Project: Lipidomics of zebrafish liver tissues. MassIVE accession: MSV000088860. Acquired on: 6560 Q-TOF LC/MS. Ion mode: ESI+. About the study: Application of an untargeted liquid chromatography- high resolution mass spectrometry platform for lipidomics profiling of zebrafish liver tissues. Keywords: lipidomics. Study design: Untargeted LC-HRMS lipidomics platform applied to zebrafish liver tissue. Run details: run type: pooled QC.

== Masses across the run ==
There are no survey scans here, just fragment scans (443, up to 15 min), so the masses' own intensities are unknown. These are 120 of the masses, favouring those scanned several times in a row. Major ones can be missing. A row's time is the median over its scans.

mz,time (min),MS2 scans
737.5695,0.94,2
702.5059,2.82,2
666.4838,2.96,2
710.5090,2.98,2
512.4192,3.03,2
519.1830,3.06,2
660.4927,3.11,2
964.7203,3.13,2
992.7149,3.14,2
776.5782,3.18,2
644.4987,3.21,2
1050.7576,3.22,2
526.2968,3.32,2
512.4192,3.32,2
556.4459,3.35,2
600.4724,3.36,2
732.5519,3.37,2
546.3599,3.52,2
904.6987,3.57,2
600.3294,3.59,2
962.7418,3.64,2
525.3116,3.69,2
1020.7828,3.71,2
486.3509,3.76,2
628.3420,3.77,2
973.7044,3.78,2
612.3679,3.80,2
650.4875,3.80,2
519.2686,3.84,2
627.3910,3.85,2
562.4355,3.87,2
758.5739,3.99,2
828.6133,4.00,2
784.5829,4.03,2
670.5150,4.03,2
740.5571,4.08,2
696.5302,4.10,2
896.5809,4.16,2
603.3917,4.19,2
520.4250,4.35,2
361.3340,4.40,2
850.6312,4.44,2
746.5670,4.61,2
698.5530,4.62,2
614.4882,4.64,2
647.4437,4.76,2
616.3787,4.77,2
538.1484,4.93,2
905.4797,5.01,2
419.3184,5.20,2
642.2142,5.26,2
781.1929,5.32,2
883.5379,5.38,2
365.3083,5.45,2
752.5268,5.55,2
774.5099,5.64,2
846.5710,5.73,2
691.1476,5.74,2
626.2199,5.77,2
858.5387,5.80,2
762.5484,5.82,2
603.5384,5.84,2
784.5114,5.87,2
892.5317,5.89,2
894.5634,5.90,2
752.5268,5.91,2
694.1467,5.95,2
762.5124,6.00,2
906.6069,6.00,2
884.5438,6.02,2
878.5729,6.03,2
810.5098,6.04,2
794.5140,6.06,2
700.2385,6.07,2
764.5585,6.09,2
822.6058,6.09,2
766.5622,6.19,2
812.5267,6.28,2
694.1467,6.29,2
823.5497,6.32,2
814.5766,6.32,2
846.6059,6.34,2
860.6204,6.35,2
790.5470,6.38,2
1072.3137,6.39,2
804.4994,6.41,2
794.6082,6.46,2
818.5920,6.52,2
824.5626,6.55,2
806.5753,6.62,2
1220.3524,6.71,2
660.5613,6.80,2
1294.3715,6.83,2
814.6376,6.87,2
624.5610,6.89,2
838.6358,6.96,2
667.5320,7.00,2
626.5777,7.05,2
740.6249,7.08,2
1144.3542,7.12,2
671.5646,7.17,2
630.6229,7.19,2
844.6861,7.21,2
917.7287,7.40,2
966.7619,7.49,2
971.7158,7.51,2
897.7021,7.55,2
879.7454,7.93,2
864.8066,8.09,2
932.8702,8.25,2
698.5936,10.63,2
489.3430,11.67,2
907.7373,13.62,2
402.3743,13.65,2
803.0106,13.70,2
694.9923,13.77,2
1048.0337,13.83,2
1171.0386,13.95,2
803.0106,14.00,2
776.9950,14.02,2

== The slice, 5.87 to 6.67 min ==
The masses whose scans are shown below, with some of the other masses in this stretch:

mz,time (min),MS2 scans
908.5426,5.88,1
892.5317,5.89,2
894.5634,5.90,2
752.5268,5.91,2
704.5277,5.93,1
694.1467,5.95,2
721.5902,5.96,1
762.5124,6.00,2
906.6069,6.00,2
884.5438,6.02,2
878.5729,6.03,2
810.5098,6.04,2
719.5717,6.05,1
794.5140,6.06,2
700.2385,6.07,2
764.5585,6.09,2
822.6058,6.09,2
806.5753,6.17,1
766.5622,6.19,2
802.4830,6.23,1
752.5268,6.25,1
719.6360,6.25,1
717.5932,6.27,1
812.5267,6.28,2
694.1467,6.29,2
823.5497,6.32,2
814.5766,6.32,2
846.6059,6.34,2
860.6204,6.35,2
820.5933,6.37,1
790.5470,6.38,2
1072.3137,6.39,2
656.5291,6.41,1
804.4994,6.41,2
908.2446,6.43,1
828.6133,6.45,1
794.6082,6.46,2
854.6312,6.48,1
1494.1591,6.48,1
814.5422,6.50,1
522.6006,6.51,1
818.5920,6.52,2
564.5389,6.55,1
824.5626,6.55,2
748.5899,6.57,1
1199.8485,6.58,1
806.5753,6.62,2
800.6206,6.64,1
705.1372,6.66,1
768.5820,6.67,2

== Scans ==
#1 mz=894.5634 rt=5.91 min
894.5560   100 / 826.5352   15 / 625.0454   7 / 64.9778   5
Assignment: Tentatively the lipid PC 42:9;O (C50H82NO9P, [M+Na]+). This ion alone may not settle the call. Estimated probability 0.66.

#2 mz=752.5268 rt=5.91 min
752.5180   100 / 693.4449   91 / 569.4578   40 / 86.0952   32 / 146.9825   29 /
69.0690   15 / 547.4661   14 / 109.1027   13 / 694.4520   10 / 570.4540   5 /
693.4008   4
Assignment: Ion C40H76NNaO8P+, likely [M+Na]+ of C40H76NO8P; structure open. Estimated probability 0.96. Class: Glycerophospholipids.
Assigned peaks:
  m/z 752.5180 C40H76NNaO8P+ precursor
  m/z 694.4520 C37H68NaO8P+•
  m/z 693.4449 C37H67NaO8P+ loss of C3H9N
  m/z 569.4578 C37H61O4+
  m/z 146.9825 C2H5NaO4P+
  m/z 69.0690 C5H9+

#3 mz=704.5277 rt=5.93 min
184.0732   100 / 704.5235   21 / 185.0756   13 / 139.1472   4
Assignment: Ion C38H75NO8P+, likely [M+H]+ of C38H74NO8P; structure open. Estimated probability 0.91. Class: Glycerophospholipids.
Assigned peaks:
  m/z 704.5235 C38H75NO8P+ precursor
  m/z 184.0732 C5H15NO4P+

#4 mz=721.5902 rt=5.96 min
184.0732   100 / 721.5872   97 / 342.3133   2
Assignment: Probably SM 34:0;O3, C39H81N2O7P, as [M+H]+. This scan alone may not settle the call. Estimated probability 0.77.
Assigned peaks:
  m/z 721.5872 C39H82N2O7P+ precursor
  m/z 184.0732 C5H15NO4P+

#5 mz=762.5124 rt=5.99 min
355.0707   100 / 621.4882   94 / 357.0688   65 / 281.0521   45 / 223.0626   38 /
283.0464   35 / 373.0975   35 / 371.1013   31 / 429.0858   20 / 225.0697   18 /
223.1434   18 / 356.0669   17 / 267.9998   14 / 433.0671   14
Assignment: phosphatidylethanolamine; PE 38:7; C43H72NO8P; [M+H]+. Only the total of carbons and double bonds is known.
Assigned peaks:
  m/z 621.4882 C41H65O4+
  m/z 373.0975 C23H18O3P+
  m/z 371.1013 C20H20O5P+
  m/z 356.0669 C18H15NO5P+
  m/z 355.0707 C19H16O5P+
  m/z 267.9998 C10H7NO6P+
  m/z 223.0626 C14H9NO2+•

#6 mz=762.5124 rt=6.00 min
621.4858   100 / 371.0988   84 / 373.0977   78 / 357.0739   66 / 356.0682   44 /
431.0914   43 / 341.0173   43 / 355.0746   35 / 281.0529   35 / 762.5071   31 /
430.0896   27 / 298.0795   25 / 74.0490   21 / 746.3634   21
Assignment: Fragments are those of a phosphatidylethanolamine. Mass fits PE 38:7, C43H72NO8P, as [M+H]+.
Assigned peaks:
  m/z 762.5071 C43H73NO8P+ precursor
  m/z 373.0977 C23H18O3P+

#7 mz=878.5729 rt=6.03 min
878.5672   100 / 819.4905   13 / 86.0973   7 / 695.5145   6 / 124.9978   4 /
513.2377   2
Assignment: Probably PC 42:9, C50H82NO8P, as [M+Na]+. Estimated probability 0.81.
Assigned peaks:
  m/z 878.5672 C50H82NNaO8P+ precursor
  m/z 819.4905 C47H73NaO8P+ loss of C3H9N
  m/z 86.0973 C5H12N+

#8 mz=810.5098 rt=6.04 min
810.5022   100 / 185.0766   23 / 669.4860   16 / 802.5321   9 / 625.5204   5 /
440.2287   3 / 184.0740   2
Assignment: Ion formula probably C45H74NNaO8P+.

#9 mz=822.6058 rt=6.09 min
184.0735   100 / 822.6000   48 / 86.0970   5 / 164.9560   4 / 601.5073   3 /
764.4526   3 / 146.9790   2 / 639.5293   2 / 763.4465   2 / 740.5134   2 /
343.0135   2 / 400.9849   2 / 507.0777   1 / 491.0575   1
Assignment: Ion formula probably C47H85NO8P+.
Assigned peaks:
  m/z 822.6000 C47H85NO8P+ precursor
  m/z 184.0735 C5H15NO4P+
  m/z 86.0970 C5H12N+

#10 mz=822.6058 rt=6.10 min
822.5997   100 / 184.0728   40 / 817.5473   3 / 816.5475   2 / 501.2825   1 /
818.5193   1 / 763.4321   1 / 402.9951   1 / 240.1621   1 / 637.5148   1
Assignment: Ion formula probably C47H85NO8P+. Estimated probability 0.84. Class: Glycerophospholipids.
Assigned peaks:
  m/z 822.5997 C47H85NO8P+ precursor
  m/z 184.0728 C5H15NO4P+

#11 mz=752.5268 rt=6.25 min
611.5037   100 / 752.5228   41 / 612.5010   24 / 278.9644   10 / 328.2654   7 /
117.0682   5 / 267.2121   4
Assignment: Fragments are those of a phosphatidylethanolamine. Mass fits PE 37:5, C42H74NO8P, as [M+H]+.
Assigned peaks:
  m/z 752.5228 C42H75NO8P+ precursor
  m/z 612.5010 C39H66NO4+
  m/z 611.5037 C40H67O4+
  m/z 328.2654 C22H34NO+
  m/z 267.2121 C20H27+

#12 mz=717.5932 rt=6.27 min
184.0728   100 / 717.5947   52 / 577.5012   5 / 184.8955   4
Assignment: Ion C40H82N2O6P+, likely [M+H]+ of C40H81N2O6P; structure open. Estimated probability 0.82. Class: Sphingolipids.
Assigned peaks:
  m/z 717.5947 C40H82N2O6P+ precursor
  m/z 184.0728 C5H15NO4P+

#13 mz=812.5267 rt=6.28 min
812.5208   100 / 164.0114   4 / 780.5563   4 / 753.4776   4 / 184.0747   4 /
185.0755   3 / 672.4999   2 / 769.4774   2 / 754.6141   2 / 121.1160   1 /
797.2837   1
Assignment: Ion formula probably C45H76NNaO8P+. Estimated probability 0.82. Class: Glycerophospholipids.
Assigned peaks:
  m/z 812.5208 C45H76NNaO8P+ precursor
  m/z 769.4774 C43H71NaO8P+ loss of C2H5N
  m/z 753.4776 C43H71NaO7P+ loss of C2H5NO
  m/z 184.0747 C12H10NO+

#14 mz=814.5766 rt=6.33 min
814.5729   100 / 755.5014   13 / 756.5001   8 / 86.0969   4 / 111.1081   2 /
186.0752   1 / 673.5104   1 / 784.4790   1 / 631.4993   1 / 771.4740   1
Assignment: Probably PC O-38:6, C46H82NO7P, as [M+Na]+. Estimated probability 0.75.
Assigned peaks:
  m/z 814.5729 C46H82NNaO7P+ precursor
  m/z 755.5014 C43H73NaO7P+ loss of C3H9N
  m/z 186.0752 C8H12NO4+
  m/z 86.0969 C5H12N+

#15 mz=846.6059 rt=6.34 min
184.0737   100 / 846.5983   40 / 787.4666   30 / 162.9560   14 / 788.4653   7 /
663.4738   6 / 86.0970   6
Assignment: Ion formula probably C49H85NO8P+. This scan alone may not settle the call. Estimated probability 0.80.
Assigned peaks:
  m/z 846.5983 C49H85NO8P+ precursor
  m/z 663.4738 C39H68O6P+
  m/z 184.0737 C5H15NO4P+
  m/z 86.0970 C5H12N+

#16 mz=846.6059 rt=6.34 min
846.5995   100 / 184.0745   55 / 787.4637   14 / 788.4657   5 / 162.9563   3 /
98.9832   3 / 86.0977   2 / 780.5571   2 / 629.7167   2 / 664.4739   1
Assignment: Ion formula C49H85NO8P+; adduct and structure open. Estimated probability 0.91. Class: Glycerophospholipids.
Assigned peaks:
  m/z 846.5995 C49H85NO8P+ precursor
  m/z 98.9832 H4O4P+

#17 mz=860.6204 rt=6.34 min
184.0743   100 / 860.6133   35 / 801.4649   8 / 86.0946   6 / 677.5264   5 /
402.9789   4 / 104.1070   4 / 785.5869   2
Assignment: PC 42:7, C50H86NO8P, [M+H]+; phosphatidylcholine by its class-specific fragments.

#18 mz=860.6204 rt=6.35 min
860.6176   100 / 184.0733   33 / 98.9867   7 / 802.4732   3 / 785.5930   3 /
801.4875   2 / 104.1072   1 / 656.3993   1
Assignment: PC 42:7, C50H86NO8P, [M+H]+; phosphatidylcholine by its class-specific fragments.
Assigned peaks:
  m/z 860.6176 C50H87NO8P+ precursor
  m/z 184.0733 C5H15NO4P+

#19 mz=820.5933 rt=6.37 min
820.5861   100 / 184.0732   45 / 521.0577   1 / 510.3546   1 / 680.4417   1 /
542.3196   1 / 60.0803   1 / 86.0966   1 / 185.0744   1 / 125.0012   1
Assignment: Ion formula C47H83NO8P+; adduct and structure open. Estimated probability 0.99. Class: Glycerophospholipids.
Assigned peaks:
  m/z 820.5861 C47H83NO8P+ precursor
  m/z 184.0732 C5H15NO4P+

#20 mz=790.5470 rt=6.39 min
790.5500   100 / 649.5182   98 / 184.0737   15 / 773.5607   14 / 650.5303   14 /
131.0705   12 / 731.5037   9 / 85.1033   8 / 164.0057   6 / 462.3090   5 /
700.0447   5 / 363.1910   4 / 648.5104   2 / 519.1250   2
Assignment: PE 40:7, C45H76NO8P, [M+H]+; phosphatidylethanolamine by its class-specific fragments. Only the total of carbons and double bonds is known.
Assigned peaks:
  m/z 731.5037 C43H72O7P+ loss of C2H5NO
  m/z 649.5182 C43H69O4+
  m/z 131.0705 C6H11O3+

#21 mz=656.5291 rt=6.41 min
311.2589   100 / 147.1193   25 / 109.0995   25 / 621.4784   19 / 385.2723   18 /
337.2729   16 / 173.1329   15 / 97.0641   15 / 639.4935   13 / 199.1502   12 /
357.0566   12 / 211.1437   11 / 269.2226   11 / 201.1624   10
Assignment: Ion C41H70NO5+, likely [M+NH4]+ of C41H66O5; structure open. Estimated probability 0.99. Class: Glycerolipids.
Assigned peaks:
  m/z 639.4935 C41H67O5+ loss of NH3
  m/z 385.2723 C25H37O3+
  m/z 337.2729 C21H37O3+
  m/z 311.2589 C19H35O3+
  m/z 201.1624 C15H21+
  m/z 173.1329 C13H17+
  m/z 97.0641 C6H9O+

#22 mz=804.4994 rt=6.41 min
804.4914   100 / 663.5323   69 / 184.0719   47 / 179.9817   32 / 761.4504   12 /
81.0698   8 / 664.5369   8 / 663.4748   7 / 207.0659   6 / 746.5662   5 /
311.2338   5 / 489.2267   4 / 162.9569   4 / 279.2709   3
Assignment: Ion formula probably C43H76KNO8P+. This ion alone may not settle the call. Estimated probability 0.55.
Assigned peaks:
  m/z 804.4914 C43H76KNO8P+ precursor
  m/z 761.4504 C41H71KO8P+ loss of C2H5N
  m/z 663.4748 C41H68KO4+
  m/z 207.0659 C11H11O4+
  m/z 184.0719 C5H15NO4P+
  m/z 179.9817 C2H8KNO4P+
  m/z 81.0698 C6H9+

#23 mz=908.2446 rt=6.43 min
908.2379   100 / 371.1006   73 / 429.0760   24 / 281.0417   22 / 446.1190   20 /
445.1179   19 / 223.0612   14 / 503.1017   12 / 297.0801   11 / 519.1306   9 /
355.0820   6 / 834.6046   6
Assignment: Reads as siloxane background ion. This scan alone may not settle the call. Estimated probability 0.93.

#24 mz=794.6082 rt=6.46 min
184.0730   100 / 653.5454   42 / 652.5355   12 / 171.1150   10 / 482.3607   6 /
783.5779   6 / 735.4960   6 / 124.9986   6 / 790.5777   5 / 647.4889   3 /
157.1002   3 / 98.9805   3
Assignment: [M+H]+ of PC O-38:5, C46H84NO7P (rule-based lipid annotation).
Assigned peaks:
  m/z 482.3607 C24H53NO6P+
  m/z 184.0730 C5H15NO4P+
  m/z 124.9986 C2H6O4P+

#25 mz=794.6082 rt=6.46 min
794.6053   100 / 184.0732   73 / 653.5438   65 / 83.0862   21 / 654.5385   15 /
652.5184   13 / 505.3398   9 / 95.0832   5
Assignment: Level 3: PC O-38:5 | C46H84NO7P | [M+H]+. Only the total of carbons and double bonds is known.
Assigned peaks:
  m/z 794.6053 C46H85NO7P+ precursor
  m/z 654.5385 C35H77NO7P+
  m/z 184.0732 C5H15NO4P+
  m/z 83.0862 C6H11+

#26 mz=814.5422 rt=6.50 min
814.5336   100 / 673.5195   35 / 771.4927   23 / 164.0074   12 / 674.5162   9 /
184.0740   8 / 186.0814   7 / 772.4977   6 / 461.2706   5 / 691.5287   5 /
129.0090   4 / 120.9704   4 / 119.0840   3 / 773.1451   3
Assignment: Ion formula C45H78NNaO8P+; adduct and structure open. Estimated probability 0.97. Class: Glycerophospholipids.
Assigned peaks:
  m/z 814.5336 C45H78NNaO8P+ precursor
  m/z 771.4927 C43H73NaO8P+ loss of C2H5N
  m/z 674.5162 C44H68NO4+
  m/z 461.2706 C26H40NO4P+•
  m/z 164.0074 C2H8NNaO4P+

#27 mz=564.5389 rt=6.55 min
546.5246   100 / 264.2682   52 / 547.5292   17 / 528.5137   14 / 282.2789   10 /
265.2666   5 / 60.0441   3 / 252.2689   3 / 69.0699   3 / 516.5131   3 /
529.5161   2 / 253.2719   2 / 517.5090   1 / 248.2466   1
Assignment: ceramide; Cer 18:1;O2/18:1; C36H69NO3; [M+H]+.
Assigned peaks:
  m/z 546.5246 C36H68NO2+ loss of H2O
  m/z 528.5137 C36H66NO+ loss of 2 H2O
  m/z 282.2789 C18H36NO+
  m/z 264.2682 C18H34N+

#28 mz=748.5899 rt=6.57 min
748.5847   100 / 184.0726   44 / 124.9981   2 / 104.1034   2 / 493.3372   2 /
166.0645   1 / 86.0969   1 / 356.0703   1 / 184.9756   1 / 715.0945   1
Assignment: Lipid: PC 33:0 (C41H82NO8P, [M+H]+). Only the total of carbons and double bonds is known.
Assigned peaks:
  m/z 748.5847 C41H83NO8P+ precursor
  m/z 184.0726 C5H15NO4P+

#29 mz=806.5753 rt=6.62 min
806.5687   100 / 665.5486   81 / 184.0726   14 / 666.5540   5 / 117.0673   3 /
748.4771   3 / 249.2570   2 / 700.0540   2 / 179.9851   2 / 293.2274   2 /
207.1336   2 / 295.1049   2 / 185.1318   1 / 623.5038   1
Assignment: Ion formula probably C46H81NO8P+. Estimated probability 0.85. Class: Glycerophospholipids.
Assigned peaks:
  m/z 806.5687 C46H81NO8P+ precursor
  m/z 665.5486 C44H73O4+
  m/z 184.0726 C5H15NO4P+

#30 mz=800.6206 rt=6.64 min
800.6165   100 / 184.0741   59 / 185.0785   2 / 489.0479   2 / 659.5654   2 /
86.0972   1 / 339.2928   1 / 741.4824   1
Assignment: Ion formula C45H87NO8P+; adduct and structure open. Estimated probability 1.00. Class: Glycerophospholipids.
Assigned peaks:
  m/z 800.6165 C45H87NO8P+ precursor
  m/z 184.0741 C5H15NO4P+

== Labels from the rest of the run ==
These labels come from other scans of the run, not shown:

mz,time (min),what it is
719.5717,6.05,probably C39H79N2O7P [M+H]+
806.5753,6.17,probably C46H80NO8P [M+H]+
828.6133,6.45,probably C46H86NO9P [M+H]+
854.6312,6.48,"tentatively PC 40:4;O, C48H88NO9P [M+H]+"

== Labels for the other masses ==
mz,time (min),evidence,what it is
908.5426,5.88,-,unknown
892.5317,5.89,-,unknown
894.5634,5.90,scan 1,"tentatively PC 42:9;O, C50H82NO9P [M+Na]+"
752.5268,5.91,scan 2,probably C40H76NO8P [M+Na]+
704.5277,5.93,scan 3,probably C38H74NO8P [M+H]+
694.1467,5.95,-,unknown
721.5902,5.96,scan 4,"likely SM 34:0;O3, C39H81N2O7P [M+H]+"
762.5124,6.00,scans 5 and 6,"PE 38:7, C43H72NO8P [M+H]+"
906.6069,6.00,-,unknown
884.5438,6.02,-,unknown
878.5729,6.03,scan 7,"likely PC 42:9, C50H82NO8P [M+Na]+"
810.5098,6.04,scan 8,tentatively C45H74NNaO8P+
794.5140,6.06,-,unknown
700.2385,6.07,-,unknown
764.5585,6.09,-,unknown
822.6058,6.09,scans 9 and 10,tentatively C47H85NO8P+
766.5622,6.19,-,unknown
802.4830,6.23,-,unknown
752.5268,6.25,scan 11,"PE 37:5, C42H74NO8P [M+H]+"
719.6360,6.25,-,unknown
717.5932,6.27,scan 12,probably C40H81N2O6P [M+H]+
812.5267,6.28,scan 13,tentatively C45H76NNaO8P+
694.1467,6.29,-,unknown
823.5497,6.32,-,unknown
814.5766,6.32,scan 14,"likely PC O-38:6, C46H82NO7P [M+Na]+"
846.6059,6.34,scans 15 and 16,tentatively C49H85NO8P+
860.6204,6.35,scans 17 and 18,"PC 42:7, C50H86NO8P [M+H]+"
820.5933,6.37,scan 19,C47H83NO8P+
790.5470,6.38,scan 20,"PE 40:7, C45H76NO8P [M+H]+"
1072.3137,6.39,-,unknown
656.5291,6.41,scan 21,probably C41H66O5 [M+NH4]+
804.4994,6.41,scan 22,tentatively C43H76KNO8P+
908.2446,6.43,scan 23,probably a siloxane background ion
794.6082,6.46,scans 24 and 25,"PC O-38:5, C46H84NO7P [M+H]+"
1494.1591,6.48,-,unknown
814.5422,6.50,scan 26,C45H78NNaO8P+
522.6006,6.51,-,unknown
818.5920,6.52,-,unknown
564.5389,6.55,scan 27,"Cer 18:1;O2/18:1, C36H69NO3 [M+H]+"
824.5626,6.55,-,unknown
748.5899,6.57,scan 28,"PC 33:0, C41H82NO8P [M+H]+"
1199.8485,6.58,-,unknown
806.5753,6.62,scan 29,tentatively C46H81NO8P+
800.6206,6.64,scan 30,C45H87NO8P+
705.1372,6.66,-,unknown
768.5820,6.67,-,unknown